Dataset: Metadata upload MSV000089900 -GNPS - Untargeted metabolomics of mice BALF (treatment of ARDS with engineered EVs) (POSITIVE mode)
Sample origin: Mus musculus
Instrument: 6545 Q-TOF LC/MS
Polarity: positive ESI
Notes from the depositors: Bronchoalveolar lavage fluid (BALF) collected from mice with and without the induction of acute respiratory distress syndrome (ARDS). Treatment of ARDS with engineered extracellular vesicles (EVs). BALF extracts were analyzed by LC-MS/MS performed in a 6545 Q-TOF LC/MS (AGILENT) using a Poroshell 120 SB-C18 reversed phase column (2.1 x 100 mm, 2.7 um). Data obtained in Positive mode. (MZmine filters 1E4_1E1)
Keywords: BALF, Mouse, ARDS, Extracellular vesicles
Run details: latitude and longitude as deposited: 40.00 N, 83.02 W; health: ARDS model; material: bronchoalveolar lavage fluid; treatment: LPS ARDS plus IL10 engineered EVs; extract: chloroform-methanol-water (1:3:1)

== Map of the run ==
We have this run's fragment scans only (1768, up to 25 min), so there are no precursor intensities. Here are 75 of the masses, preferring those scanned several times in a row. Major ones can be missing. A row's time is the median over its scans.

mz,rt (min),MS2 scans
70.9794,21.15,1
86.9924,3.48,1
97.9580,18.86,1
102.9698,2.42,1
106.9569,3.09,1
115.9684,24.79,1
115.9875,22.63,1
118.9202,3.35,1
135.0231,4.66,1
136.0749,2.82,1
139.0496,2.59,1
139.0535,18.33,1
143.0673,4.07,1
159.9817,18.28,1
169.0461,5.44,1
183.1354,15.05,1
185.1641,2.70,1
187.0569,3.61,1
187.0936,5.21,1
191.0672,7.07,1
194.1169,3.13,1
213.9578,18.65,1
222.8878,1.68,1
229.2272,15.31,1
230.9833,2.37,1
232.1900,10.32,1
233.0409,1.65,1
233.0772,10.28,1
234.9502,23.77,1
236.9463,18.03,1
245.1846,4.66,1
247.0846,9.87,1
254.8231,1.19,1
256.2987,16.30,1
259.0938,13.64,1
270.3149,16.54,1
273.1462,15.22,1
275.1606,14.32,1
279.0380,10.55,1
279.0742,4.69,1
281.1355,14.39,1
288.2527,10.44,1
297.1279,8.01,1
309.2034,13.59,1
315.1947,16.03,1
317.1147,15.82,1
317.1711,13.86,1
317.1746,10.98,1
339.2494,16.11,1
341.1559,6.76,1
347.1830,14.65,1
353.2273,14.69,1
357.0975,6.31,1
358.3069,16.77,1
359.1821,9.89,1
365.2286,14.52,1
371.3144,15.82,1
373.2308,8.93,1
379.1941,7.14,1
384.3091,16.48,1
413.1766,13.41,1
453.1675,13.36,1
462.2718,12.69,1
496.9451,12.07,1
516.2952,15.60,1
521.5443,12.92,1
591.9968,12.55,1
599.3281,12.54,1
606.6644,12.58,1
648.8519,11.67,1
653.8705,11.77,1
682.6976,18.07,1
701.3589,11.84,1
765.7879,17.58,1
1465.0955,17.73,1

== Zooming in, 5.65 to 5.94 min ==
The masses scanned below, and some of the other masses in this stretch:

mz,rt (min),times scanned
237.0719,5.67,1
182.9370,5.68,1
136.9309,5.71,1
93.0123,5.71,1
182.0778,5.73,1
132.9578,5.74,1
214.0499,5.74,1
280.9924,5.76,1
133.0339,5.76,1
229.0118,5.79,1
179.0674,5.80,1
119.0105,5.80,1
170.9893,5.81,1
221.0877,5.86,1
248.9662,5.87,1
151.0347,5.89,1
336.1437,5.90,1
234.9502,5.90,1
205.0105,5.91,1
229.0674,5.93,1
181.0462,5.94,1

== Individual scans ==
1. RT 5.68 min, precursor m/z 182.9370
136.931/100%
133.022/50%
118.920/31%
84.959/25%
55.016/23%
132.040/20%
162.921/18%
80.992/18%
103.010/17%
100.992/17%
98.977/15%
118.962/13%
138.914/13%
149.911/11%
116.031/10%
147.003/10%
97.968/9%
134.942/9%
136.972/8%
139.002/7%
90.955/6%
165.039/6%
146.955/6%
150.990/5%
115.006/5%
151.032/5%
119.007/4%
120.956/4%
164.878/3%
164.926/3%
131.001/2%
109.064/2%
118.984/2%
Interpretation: Ion formula probably C5H2ClNaO2P+. This scan alone may not settle the call. Some main peaks are unassigned, so the spectrum may be mixed.

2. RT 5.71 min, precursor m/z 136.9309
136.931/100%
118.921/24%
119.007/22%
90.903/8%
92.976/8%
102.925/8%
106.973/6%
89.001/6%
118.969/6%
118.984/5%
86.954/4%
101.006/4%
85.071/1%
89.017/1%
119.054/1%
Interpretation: Likely inorganic or metal-containing ion. This scan alone may not settle the call. Estimated probability 0.73.

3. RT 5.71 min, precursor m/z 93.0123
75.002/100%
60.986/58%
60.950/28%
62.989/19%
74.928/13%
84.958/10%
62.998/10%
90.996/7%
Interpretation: Likely inorganic or metal-containing ion. This scan alone may not settle the call. Estimated probability 0.52.

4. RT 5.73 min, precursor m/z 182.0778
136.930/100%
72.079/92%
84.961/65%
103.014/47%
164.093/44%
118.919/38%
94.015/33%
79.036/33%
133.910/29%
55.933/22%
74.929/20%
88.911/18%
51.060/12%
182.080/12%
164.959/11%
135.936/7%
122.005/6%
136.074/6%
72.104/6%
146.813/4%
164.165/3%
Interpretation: Ion formula probably C7H13NNaO3+. This ion alone may not settle the call. Some main peaks are unassigned, so the spectrum may be mixed.

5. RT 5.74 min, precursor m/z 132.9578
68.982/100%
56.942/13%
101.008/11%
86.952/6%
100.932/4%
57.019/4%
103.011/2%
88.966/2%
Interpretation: Likely inorganic or metal-containing ion. Estimated probability 0.80.

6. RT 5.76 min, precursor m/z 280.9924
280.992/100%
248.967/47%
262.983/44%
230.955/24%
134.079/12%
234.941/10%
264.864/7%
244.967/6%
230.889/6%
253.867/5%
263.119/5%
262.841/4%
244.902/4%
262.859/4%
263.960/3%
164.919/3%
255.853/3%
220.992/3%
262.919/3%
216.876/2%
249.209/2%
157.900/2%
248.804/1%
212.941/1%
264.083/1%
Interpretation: Likely inorganic or metal-containing ion. This scan alone may not settle the call. Estimated probability 0.54.

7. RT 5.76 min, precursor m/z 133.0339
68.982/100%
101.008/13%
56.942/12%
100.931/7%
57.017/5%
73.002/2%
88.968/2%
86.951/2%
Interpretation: Likely magnesium adduct ion: MgC3H9O4+. Estimated probability 0.74.

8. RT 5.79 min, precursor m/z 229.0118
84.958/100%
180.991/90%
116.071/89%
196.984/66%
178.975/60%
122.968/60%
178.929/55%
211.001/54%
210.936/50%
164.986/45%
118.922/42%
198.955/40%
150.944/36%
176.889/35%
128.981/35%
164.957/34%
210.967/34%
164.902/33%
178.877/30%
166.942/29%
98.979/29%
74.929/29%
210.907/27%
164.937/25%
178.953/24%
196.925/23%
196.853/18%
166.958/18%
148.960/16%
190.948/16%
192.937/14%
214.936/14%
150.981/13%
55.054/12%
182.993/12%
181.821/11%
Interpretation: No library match. Formula: undetermined. Precursor loses H2O to 211.001, CH4O to 196.984.

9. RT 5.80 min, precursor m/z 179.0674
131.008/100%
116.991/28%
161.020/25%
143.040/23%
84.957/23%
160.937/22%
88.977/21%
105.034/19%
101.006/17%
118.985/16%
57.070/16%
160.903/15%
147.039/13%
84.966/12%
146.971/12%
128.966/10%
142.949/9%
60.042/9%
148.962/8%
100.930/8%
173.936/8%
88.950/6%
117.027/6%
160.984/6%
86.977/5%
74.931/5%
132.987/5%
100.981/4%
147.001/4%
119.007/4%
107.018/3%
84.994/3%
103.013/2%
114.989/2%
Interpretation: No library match. Formula: undetermined. Precursor loses CH4O to 147.039.

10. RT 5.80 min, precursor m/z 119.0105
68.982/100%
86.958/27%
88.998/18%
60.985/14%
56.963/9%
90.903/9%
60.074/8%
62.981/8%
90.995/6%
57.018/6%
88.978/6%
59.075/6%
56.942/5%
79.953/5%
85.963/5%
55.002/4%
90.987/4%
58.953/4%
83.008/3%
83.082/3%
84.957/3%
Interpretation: Likely inorganic or metal-containing ion. Estimated probability 0.80.

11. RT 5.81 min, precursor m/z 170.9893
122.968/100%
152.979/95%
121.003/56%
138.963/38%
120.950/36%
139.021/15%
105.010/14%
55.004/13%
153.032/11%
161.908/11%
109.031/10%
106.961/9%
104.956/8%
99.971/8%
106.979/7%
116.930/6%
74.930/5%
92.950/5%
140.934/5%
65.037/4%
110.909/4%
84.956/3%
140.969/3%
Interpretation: Likely inorganic or metal-containing ion. Estimated probability 0.80.

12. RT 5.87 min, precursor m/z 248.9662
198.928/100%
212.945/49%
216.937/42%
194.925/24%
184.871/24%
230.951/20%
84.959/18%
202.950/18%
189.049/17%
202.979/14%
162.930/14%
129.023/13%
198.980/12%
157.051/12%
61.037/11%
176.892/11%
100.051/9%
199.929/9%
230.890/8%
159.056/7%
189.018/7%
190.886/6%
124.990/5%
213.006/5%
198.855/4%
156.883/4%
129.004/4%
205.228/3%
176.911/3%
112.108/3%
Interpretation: Ion formula probably C5H6N4O2PS2+. Estimated probability 0.57.
Peak assignments:
202.979 = C4H4N4O2PS+

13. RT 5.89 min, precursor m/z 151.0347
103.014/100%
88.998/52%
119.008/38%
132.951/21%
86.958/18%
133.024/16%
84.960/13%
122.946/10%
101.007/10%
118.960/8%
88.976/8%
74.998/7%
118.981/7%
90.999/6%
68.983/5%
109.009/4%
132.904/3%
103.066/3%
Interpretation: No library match. Formula candidates: C3H7N2O5+ 0.46. Precursor loses CH4O to 119.008.

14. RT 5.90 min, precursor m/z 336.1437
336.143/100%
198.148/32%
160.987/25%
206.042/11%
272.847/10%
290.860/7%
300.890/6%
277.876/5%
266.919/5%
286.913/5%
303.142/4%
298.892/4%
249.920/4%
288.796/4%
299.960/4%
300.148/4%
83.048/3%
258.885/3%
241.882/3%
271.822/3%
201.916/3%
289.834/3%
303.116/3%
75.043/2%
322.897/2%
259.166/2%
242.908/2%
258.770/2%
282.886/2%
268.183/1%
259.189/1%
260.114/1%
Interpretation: Ion formula probably C12H27NNaO6S+. This scan alone may not settle the call.

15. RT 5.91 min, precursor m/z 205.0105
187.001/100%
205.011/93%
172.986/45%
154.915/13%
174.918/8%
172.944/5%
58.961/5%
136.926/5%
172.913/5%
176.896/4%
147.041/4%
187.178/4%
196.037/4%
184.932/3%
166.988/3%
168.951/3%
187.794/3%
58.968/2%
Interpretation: Likely inorganic or metal-containing ion. This scan alone may not settle the call. Estimated probability 0.60.

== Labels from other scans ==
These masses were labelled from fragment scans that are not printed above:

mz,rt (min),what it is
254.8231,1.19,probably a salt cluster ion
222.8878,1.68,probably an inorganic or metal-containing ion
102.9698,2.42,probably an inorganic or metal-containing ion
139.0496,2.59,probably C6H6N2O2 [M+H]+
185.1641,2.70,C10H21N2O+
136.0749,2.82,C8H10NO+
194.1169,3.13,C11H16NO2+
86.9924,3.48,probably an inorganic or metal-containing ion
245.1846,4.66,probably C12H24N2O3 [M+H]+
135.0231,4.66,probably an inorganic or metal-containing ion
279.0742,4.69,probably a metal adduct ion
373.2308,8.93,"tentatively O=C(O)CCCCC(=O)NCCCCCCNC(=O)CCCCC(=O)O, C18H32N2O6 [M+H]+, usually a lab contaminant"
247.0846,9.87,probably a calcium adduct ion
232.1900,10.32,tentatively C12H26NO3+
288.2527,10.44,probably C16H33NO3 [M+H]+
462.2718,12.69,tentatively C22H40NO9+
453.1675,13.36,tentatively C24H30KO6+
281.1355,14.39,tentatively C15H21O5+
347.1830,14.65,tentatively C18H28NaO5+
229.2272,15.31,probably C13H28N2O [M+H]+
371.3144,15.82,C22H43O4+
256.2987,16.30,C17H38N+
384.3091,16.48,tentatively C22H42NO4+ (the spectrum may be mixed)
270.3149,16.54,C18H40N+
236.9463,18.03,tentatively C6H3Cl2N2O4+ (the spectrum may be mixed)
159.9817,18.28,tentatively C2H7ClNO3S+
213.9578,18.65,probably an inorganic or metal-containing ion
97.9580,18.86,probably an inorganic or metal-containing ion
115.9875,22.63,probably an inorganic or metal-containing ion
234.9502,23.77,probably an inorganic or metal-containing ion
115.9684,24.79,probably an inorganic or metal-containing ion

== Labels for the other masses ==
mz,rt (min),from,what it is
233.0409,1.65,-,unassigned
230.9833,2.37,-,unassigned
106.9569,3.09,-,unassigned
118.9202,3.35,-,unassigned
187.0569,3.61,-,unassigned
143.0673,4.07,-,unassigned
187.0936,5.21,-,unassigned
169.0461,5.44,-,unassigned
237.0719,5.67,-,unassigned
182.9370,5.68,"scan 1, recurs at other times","tentatively C5H2ClNaO2P+ (the spectrum may be mixed) (perhaps background, or a peak's tail)"
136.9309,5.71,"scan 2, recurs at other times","probably an inorganic or metal-containing ion (perhaps background, or a peak's tail)"
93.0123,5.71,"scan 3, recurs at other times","probably an inorganic or metal-containing ion (perhaps background, or a peak's tail)"
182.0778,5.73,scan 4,tentatively C7H13NNaO3+ (the spectrum may be mixed)
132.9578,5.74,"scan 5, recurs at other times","probably an inorganic or metal-containing ion (perhaps background, or a peak's tail)"
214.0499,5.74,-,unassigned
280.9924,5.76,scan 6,probably an inorganic or metal-containing ion
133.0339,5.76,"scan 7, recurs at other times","probably a magnesium adduct ion (perhaps background, or a peak's tail)"
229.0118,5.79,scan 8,unassigned
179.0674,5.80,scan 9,unassigned
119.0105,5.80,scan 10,probably an inorganic or metal-containing ion
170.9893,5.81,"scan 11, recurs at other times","probably an inorganic or metal-containing ion (perhaps background, or a peak's tail)"
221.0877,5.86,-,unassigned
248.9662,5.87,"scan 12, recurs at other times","tentatively C5H6N4O2PS2+ (perhaps background, or a peak's tail)"
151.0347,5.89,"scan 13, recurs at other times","unassigned (perhaps background, or a peak's tail)"
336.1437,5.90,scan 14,tentatively C12H27NNaO6S+
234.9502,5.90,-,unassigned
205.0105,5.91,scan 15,probably an inorganic or metal-containing ion
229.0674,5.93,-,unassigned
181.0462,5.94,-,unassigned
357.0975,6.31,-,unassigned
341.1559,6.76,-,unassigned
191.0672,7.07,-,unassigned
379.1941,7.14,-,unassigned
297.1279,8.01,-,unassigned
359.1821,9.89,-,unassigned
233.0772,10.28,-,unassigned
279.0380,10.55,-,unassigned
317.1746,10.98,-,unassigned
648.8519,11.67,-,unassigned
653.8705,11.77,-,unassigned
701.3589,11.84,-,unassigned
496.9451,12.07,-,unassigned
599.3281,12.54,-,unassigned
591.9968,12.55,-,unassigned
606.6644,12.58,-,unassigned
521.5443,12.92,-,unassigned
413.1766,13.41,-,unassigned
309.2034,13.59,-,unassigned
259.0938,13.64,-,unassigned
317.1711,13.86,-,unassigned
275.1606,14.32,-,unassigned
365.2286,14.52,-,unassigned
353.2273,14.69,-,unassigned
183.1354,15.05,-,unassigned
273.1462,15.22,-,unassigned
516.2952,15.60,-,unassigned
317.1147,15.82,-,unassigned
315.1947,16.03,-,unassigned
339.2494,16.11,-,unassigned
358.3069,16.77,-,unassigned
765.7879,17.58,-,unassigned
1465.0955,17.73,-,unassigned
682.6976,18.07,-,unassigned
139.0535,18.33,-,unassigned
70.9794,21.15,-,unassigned